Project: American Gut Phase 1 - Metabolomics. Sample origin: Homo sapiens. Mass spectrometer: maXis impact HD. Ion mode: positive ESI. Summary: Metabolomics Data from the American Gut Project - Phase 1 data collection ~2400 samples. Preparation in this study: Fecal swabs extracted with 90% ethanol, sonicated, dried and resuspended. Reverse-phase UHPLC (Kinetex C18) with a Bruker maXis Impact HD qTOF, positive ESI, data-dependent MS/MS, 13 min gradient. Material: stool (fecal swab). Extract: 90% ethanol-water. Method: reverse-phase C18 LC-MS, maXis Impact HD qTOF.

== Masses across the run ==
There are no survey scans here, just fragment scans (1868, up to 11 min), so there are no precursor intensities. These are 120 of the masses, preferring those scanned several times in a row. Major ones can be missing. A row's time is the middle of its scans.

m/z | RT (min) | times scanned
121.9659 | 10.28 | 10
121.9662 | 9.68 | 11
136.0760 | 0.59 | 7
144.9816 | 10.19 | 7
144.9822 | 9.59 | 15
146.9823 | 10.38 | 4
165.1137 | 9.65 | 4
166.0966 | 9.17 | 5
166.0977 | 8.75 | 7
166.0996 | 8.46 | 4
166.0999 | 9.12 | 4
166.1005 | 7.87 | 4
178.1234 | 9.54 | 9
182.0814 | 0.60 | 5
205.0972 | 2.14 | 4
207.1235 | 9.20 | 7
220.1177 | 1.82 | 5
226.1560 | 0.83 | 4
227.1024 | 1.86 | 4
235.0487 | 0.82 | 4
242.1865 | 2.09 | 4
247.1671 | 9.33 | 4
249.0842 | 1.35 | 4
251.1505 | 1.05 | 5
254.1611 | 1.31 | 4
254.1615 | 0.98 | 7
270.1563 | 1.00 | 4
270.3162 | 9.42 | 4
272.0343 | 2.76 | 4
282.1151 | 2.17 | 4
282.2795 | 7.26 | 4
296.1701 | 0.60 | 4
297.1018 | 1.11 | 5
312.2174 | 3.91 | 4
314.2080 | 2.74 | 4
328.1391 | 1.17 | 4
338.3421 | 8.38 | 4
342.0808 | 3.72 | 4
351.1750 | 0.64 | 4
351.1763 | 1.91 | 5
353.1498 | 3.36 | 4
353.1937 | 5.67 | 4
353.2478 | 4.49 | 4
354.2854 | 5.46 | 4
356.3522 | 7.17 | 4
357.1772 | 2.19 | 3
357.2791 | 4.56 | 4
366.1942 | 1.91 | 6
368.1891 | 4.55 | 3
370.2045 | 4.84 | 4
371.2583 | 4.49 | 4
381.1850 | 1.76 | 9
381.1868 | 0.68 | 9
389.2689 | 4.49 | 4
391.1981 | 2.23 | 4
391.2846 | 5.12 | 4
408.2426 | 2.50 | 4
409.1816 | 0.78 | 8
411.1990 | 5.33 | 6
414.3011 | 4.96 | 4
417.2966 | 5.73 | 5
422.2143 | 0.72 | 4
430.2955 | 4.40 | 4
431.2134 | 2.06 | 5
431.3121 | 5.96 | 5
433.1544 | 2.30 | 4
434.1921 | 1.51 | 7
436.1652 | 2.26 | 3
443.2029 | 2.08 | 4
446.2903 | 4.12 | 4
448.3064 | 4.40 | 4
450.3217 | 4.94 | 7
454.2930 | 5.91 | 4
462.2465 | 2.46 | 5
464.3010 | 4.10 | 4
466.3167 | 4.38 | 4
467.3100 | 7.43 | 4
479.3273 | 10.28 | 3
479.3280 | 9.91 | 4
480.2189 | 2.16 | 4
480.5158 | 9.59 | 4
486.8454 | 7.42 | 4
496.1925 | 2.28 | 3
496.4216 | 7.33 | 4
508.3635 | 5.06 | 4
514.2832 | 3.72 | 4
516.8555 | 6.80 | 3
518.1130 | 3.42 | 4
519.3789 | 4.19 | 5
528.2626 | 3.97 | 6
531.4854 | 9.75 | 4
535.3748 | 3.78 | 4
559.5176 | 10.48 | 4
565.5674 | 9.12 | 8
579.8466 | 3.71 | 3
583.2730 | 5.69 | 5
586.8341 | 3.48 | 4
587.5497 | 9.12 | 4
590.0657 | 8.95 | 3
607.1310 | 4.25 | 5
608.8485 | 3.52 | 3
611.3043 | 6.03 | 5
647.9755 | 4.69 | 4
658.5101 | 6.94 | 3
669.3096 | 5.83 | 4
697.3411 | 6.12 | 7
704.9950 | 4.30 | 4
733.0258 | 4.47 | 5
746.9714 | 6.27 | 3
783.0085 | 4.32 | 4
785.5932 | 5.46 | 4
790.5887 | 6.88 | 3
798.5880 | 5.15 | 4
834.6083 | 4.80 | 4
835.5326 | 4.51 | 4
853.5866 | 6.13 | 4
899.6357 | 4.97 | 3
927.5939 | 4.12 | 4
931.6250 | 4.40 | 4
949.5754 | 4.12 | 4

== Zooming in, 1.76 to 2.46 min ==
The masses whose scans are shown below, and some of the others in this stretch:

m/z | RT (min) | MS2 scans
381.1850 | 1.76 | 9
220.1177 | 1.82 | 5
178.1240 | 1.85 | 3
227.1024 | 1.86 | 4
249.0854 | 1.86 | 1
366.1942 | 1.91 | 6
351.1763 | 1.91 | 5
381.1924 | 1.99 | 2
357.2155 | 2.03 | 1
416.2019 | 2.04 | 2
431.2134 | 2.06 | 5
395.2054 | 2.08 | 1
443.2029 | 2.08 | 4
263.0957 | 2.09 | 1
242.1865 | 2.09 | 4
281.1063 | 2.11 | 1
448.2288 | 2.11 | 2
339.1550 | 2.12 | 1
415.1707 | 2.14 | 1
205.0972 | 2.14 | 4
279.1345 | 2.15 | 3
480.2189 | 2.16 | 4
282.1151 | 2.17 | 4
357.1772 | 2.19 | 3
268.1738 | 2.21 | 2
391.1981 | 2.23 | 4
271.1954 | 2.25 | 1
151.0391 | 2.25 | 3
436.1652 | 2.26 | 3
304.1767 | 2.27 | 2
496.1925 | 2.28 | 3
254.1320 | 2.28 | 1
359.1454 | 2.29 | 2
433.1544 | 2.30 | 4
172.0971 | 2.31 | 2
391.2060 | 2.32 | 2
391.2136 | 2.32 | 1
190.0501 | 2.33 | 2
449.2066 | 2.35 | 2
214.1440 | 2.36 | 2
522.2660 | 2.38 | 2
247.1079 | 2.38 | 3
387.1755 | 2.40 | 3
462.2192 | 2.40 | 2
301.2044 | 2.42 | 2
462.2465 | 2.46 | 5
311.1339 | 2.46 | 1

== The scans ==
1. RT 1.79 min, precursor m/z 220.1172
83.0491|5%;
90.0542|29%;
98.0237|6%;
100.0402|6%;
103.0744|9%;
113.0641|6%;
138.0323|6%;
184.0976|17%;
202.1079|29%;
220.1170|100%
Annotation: Neutral losses: H2O to 202.1079, 2 H2O to 184.0976. [M+H]+ of C9H17NO5, probably pantothenic acid, CC(C)(CO)C(O)C(=O)NCCC(=O)O. Confidence 0.87. Likely class: Organooxygen compounds. This scan alone may not settle the call.
Structure candidates for C9H17NO5 [M+H]+, most likely first:
pantothenic acid, CC(C)(CO)C(O)C(=O)NCCC(=O)O: 87%
none of these: 13%

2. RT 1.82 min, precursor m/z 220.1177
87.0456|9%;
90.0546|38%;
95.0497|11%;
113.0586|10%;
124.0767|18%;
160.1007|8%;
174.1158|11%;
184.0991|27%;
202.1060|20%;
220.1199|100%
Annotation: Small ions: 90.0546 C3H8NO2+.

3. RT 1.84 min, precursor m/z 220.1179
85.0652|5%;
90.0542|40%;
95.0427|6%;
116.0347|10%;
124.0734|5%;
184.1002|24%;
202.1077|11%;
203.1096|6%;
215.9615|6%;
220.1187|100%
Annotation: Neutral losses: H2O to 202.1077. [M+H]+ of C9H17NO5, probably pantothenic acid, CC(C)(CO)C(O)C(=O)NCCC(=O)O. Confidence 0.87. Likely class: Organooxygen compounds. This scan alone may not settle the call.
Structure candidates for C9H17NO5 [M+H]+, most likely first:
pantothenic acid, CC(C)(CO)C(O)C(=O)NCCC(=O)O: 87%
none of these: 13%

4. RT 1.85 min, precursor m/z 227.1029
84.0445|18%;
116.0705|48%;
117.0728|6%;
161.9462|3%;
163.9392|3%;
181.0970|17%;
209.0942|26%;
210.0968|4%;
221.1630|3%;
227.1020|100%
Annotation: Neutral losses: CH2O2 to 181.0970. Tentatively Cyclo(Pro-Glu), O=C(O)CCC1NC(=O)C2CCCN2C1=O or a related isomer (C10H14N2O4, [M+H]+). Confidence 0.58. Likely class: Carboxylic acids and derivatives. This scan alone may not settle the call.

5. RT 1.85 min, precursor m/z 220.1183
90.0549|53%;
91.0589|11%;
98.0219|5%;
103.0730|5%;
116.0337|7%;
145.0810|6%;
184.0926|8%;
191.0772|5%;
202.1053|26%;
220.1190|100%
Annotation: [M+H]+ of C9H17NO5, probably pantothenic acid, CC(C)(CO)C(O)C(=O)NCCC(=O)O. Confidence 0.85. Likely class: Organooxygen compounds. This scan alone may not settle the call.
Structure candidates for C9H17NO5 [M+H]+, most likely first:
pantothenic acid, CC(C)(CO)C(O)C(=O)NCCC(=O)O: 85%
none of these: 15%

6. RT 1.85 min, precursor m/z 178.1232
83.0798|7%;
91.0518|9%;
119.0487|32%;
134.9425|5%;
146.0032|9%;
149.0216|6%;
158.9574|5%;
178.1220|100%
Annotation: Ion formula C11H16NO+; adduct and structure open. This scan alone may not settle the call.

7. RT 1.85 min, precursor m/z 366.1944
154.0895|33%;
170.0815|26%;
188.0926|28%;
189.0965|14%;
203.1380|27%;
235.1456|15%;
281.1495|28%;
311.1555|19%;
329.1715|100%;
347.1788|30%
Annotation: Not annotated.

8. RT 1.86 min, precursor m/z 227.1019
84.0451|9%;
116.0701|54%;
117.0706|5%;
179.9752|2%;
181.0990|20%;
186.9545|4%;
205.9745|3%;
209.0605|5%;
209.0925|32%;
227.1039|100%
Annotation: Neutral losses: H2O to 209.0925. Tentatively Cyclo(Pro-Glu), O=C(O)CCC1NC(=O)C2CCCN2C1=O or a related isomer (C10H14N2O4, [M+H]+). This scan alone may not settle the call. Confidence 0.55.

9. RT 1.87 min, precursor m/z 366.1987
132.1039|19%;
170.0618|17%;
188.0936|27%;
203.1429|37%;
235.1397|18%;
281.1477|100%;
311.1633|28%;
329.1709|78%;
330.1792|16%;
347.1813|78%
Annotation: Neutral losses: 2 H2O to 330.1792.

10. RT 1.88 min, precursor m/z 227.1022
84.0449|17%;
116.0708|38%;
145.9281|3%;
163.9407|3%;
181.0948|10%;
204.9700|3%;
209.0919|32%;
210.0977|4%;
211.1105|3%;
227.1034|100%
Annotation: Neutral losses: H2O to 209.0919. Tentatively Cyclo(Pro-Glu), O=C(O)CCC1NC(=O)C2CCCN2C1=O or a related isomer (C10H14N2O4, [M+H]+). This scan alone may not settle the call. Confidence 0.56.

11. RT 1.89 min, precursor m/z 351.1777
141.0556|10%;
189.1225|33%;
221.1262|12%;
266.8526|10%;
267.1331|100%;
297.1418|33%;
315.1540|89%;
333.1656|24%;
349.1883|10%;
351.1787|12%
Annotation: No annotation.

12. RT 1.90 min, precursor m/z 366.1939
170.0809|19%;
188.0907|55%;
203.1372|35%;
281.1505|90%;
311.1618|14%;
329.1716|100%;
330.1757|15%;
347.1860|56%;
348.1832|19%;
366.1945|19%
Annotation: Neutral losses: H2O to 348.1832.

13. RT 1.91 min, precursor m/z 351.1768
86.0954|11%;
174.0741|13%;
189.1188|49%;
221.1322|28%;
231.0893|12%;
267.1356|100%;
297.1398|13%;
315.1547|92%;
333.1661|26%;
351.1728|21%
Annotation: Neutral losses: H2O to 333.1661.

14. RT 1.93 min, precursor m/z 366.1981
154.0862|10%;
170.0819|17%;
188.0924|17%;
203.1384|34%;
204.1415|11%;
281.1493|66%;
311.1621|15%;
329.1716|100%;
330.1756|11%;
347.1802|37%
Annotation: Small ions: 154.0862 C8H12NO2+.

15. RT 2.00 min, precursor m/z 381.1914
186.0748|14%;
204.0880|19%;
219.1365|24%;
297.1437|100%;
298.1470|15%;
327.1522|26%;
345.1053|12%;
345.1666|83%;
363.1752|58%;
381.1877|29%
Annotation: Best ion formula, uncertain: C21H25N4O3+. The call may need more than this one scan.

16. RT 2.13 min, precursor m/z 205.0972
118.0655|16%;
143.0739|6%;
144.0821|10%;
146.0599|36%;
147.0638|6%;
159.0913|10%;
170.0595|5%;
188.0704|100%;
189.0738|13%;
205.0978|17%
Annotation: The precursor loses H3N (ammonia) to 188.0704, CH2O2 (formic acid (or H2O + CO)) to 159.0913. Characteristic ions: 159.0913 tryptophan immonium. [M+H]+, C11H12N2O2, NC(Cc1c[nH]c2ccccc12)C(=O)O, Tryptophan [level 2] Ambiguous: O=C(O)CNCc1c[nH]c2ccccc12 fits too. Class: Organoheterocyclic compounds / Indoles and derivatives.

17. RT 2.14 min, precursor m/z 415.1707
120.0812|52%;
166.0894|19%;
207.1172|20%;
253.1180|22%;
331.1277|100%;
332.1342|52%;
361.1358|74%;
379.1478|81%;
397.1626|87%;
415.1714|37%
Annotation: Neutral losses: C6H10O5 to 253.1180. Best ion formula, uncertain: C18H27N2O9+. This scan alone may not settle the call.

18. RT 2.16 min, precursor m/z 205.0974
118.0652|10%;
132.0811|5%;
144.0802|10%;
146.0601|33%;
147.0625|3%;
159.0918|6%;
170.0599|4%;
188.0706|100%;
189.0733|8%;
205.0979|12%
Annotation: Assigned ions: 188.0706 C11H10NO2+, 159.0918 C10H11N2+, 146.0601 C9H8NO+, 144.0802 C10H10N+, 132.0811 C9H10N+, 118.0652 C8H8N+. [M+H]+, C11H12N2O2, c1(CC(N)C(=O)O)c[nH]c2ccccc12, Tryptophan [level 2] Alternative with the same formula: O=C(O)CNCc1c[nH]c2ccccc12. Compound class: Organoheterocyclic compounds / Indoles and derivatives.

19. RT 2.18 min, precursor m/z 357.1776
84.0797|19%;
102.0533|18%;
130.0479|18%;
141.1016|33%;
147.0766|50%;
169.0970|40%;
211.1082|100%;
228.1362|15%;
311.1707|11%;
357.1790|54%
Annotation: Assigned product ions: 211.1082 C10H15N2O3+, 169.0970 C8H13N2O2+, 147.0766 C5H11N2O3+, 141.1016 C7H13N2O+. C15H25N4O6+; most likely C15H24N4O6 as [M+H]+. No structure assigned. Confidence 0.96. Likely class: Carboxylic acids and derivatives.
Structure candidates for C15H24N4O6 [M+H]+, most likely first:
CC(C)CC1NC(=O)C(CC(=O)NC(CCC(N)=O)C(=O)O)NC1=O (in silico): 12%
none of these: 88%

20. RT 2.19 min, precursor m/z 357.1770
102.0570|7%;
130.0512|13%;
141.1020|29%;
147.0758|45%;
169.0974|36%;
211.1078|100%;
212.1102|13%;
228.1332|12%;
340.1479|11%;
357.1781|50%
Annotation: Assigned product ions: 211.1078 C10H15N2O3+, 147.0758 C5H11N2O3+. C15H25N4O6+; most likely C15H24N4O6 as [M+H]+. No structure assigned. Confidence 0.97. Likely class: Carboxylic acids and derivatives.
Structure candidates for C15H24N4O6 [M+H]+, most likely first:
CC(C)CC1NC(=O)C(CC(=O)NC(CCC(N)=O)C(=O)O)NC1=O (in silico): 12%
none of these: 88%

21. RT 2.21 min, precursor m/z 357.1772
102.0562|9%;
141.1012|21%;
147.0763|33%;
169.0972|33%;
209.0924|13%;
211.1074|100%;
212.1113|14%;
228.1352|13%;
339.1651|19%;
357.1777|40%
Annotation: Fragment formulas: 211.1074 C10H15N2O3+, 209.0924 C10H13N2O3+, 169.0972 C8H13N2O2+, 147.0763 C5H11N2O3+. C15H25N4O6+; most likely C15H24N4O6 as [M+H]+. No structure assigned. Confidence 0.94. Likely class: Carboxylic acids and derivatives.
Structure candidates for C15H24N4O6 [M+H]+, most likely first:
CC(C)CC1NC(=O)C(CC(=O)NC(CCC(N)=O)C(=O)O)NC1=O (in silico): 12%
none of these: 88%

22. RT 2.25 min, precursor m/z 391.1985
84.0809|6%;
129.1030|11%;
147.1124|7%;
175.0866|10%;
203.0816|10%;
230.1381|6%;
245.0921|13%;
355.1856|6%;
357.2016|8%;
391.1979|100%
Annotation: Fragments: 245.0921 C13H13N2O3+, 203.0816 C11H11N2O2+, 175.0866 C10H11N2O+, 147.1124 C6H15N2O2+, 129.1030 C6H13N2O+, 84.0809 C5H10N+. C19H27N4O5+; most likely C19H26N4O5 as [M+H]+. No structure assigned. Confidence 0.80.
Structure candidates for C19H26N4O5 [M+H]+, most likely first:
NCCCCC(NC(=O)CC1NC(=O)C(Cc2ccccc2)NC1=O)C(=O)O (in silico): 15%
none of these: 85%

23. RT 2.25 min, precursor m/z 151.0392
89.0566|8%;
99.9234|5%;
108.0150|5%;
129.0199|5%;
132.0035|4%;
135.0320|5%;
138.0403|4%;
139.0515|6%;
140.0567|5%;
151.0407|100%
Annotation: Best ion formula, uncertain: C8H7O3+. This scan alone may not settle the call.

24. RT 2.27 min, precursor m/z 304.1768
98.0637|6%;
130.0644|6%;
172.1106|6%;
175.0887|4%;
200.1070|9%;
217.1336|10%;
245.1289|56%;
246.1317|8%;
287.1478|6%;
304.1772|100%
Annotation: Tentatively N=C(N)NCCCC1NC(=O)C(Cc2ccccc2)NC1=O or a related isomer (C15H21N5O2, [M+H]+). This scan alone may not settle the call. Confidence 0.65.

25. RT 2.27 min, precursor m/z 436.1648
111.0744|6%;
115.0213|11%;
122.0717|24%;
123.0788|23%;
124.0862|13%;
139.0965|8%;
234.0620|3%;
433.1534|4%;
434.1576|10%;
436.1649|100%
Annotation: Small ions: 122.0717 C6H8N3+.

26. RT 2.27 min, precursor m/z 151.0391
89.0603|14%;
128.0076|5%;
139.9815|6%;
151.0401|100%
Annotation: Best ion formula, uncertain: C8H7O3+.

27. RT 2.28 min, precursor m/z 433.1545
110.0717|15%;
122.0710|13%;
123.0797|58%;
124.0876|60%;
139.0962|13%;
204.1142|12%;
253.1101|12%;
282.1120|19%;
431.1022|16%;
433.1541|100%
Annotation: Small ions: 124.0876 C6H10N3+, 122.0710 C6H8N3+, 110.0717 C5H8N3+. Possible markers: 110.0717 (histidine immonium). Ranked ion formulas (unconfirmed): C20H25N4O5S+ 0.09.

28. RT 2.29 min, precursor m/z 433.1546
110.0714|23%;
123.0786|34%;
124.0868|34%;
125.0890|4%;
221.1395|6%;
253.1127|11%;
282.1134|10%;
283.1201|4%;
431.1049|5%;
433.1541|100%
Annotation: Small ions: 124.0868 C6H10N3+, 110.0714 C5H8N3+. Possible markers: 110.0714 (histidine immonium).

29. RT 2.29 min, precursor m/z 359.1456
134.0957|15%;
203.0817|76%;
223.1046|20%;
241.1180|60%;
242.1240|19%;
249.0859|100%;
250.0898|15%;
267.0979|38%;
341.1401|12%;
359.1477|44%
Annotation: Best ion formula, uncertain: C15H23N2O8+. This scan alone may not settle the call.

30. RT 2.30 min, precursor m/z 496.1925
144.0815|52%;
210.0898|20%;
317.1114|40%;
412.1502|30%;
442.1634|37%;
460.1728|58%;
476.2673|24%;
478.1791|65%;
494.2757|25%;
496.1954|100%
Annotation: Neutral losses: 2 H2O to 460.1728. Small ions: 144.0815 C10H10N+.

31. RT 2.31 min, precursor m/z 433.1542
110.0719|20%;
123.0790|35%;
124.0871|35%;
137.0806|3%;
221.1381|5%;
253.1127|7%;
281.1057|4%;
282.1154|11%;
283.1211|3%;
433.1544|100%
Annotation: Ranked ion formulas (unconfirmed): C20H25N4O5S+ 0.55. Top candidate: [M+H]+ of C20H24N4O5S. Assuming C20H25N4O5S+: peaks explained: 253.1127 C11H17N4OS+, 137.0806 C5H13O4+, 124.0871 C6H10N3+, 110.0719 C5H8N3+.

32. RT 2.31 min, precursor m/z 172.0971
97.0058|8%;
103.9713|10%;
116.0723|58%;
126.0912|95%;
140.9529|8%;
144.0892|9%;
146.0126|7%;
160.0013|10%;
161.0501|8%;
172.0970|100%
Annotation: Neutral losses: CH2O2 to 126.0912. C8H14NO3+; most likely C8H13NO3 as [M+H]+. No structure assigned. Confidence 0.90. Likely class: Carboxylic acids and derivatives. This scan alone may not settle the call.

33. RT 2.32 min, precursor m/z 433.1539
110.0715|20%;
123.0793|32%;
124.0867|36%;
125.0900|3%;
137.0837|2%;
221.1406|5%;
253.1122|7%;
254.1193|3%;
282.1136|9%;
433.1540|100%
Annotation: Small ions: 124.0867 C6H10N3+, 110.0715 C5H8N3+. Possible markers: 110.0715 (histidine immonium). Ranked ion formulas (unconfirmed): C20H25N4O5S+ 0.66. Top candidate: [M+H]+ of C20H24N4O5S.

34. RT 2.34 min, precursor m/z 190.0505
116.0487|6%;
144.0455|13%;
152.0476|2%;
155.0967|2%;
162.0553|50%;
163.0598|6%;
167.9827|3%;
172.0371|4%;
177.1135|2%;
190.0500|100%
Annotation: Neutral losses: CO to 162.0553, CH2O2 to 144.0455. C10H8NO3+; most likely C10H7NO3 as [M+H]+. No structure assigned. This scan alone may not settle the call. Confidence 0.87.
Structure candidates for C10H7NO3 [M+H]+, most likely first:
Kynurenic acid, O=C(O)c1cc(=O)c2ccccc2[nH]1: 25%
8-hydroxy-2-quinolinecarboxylic acid, O=C(O)c1ccc2cccc(O)c2n1: 7%
none of these: 68%

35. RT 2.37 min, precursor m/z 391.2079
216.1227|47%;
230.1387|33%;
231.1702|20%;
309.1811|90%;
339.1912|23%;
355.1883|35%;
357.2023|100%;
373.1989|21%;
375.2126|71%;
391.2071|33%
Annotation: Neutral losses: H2O to 373.1989, 2 H2O to 355.1883. Fragments: 309.1811 C16H25N2O4+, 216.1227 C10H18NO4+. C17H31N2O8+; most likely C17H30N2O8 as [M+H]+. No structure assigned.

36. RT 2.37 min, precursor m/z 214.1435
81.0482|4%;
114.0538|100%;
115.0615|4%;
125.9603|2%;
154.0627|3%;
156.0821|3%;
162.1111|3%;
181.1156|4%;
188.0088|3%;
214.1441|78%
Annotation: Ion formula C11H20NO3+; adduct and structure open. This scan alone may not settle the call.

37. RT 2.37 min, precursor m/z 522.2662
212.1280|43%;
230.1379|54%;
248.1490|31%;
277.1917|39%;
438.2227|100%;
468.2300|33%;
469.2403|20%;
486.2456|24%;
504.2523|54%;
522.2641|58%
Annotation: Neutral losses: 2 H2O to 486.2456. Assigned product ions: 486.2456 C22H36N3O9+, 469.2403 C19H37N2O11+, 277.1917 C16H25N2O2+, 248.1490 C11H22NO5+, 212.1280 C11H18NO3+. Best ion formula, uncertain: C22H40N3O11+. Confidence 0.60.

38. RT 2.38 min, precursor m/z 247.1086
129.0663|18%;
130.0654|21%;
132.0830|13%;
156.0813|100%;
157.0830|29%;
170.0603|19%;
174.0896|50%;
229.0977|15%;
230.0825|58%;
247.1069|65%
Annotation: Neutral losses: NH3 to 230.0825, H2O to 229.0977. Fragments: 230.0825 C13H12NO3+, 156.0813 C11H10N+. C13H15N2O3+; most likely C13H14N2O3 as [M+H]+. No structure assigned. Confidence 0.90.
Structure candidates for C13H14N2O3 [M+H]+, most likely first:
O=C(O)C1Cc2c([nH]c3ccccc23)C(CO)N1: 43%
2-amino-5-(1H-indol-3-yl)-4-oxopentanoic acid, NC(CC(=O)Cc1c[nH]c2ccccc12)C(=O)O: 4%
none of these: 53%

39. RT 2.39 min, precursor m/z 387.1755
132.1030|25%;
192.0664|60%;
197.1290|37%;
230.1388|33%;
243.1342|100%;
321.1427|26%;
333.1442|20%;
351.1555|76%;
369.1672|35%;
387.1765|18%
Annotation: Neutral losses: 2 H2O to 351.1555, 3 H2O to 333.1442. Ranked ion formulas (unconfirmed): C17H27N2O8+ 0.53. Top candidate: [M+H]+ of C17H26N2O8. Assuming C17H27N2O8+: assigned ions: 351.1555 C17H23N2O6+, 243.1342 C11H19N2O4+, 197.1290 C10H17N2O2+, 192.0664 C10H10NO3+.

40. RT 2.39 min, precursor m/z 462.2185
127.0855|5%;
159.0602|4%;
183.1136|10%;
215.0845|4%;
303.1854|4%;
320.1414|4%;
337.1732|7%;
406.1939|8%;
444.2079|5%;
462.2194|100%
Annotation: Neutral losses: H2O to 444.2079.

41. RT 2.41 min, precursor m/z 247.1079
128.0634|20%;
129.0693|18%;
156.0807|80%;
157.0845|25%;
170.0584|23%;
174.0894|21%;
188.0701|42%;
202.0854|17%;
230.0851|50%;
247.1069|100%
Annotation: Peaks explained: 188.0701 C11H10NO2+, 156.0807 C11H10N+. Ion formula C13H15N2O3+; adduct and structure open.

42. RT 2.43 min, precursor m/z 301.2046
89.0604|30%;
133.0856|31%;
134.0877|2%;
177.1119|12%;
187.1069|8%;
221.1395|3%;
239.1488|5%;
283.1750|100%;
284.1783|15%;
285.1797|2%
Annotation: Small ions: 89.0604 C4H9O2+. Possible markers: 89.0604 (polyethylene glycol unit).

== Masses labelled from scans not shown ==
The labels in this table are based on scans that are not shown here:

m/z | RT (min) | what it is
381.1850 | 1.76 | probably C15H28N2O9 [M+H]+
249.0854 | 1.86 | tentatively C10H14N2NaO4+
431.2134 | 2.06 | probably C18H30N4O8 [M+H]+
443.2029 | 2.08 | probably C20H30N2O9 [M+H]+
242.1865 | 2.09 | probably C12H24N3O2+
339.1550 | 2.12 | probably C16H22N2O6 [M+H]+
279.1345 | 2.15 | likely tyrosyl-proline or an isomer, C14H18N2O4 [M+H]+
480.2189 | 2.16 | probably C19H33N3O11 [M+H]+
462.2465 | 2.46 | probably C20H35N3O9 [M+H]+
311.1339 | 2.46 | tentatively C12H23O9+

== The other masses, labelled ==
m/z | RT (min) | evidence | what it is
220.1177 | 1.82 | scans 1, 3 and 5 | likely pantothenic acid, C9H17NO5 [M+H]+
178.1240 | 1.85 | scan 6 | probably C11H16NO+
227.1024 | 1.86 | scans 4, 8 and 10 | tentatively Cyclo(Pro-Glu) or an isomer, C10H14N2O4 [M+H]+
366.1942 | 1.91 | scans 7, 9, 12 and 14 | unassigned
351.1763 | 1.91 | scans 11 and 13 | unassigned
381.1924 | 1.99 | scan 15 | tentatively C21H25N4O3+
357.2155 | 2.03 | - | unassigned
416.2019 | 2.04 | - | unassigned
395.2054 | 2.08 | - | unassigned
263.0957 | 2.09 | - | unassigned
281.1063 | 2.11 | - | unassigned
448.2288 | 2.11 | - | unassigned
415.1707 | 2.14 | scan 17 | tentatively C18H27N2O9+
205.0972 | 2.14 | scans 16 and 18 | putatively Tryptophan or an isomer, C11H12N2O2 [M+H]+
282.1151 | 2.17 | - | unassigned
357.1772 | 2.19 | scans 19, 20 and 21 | probably C15H24N4O6 [M+H]+
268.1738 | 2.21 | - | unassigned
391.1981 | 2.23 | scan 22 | probably C19H26N4O5 [M+H]+
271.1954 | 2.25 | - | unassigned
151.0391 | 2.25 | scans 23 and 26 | tentatively C8H7O3+
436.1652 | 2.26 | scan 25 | unassigned
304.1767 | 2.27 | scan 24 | tentatively N=C(N)NCCCC1NC(=O)C(Cc2ccccc2)NC1=O or an isomer, C15H21N5O2 [M+H]+
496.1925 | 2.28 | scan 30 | unassigned
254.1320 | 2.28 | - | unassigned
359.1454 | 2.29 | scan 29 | tentatively C15H23N2O8+
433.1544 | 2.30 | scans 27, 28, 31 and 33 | unassigned
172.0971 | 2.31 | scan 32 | probably C8H13NO3 [M+H]+
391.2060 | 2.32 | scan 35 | probably C17H30N2O8 [M+H]+
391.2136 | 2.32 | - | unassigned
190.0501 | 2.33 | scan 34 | probably C10H7NO3 [M+H]+
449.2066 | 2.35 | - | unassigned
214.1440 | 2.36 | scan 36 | probably C11H20NO3+
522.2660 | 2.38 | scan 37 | tentatively C22H40N3O11+
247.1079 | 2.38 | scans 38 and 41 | probably C13H14N2O3 [M+H]+
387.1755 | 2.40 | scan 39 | unassigned
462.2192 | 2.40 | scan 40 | unassigned
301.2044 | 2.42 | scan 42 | unassigned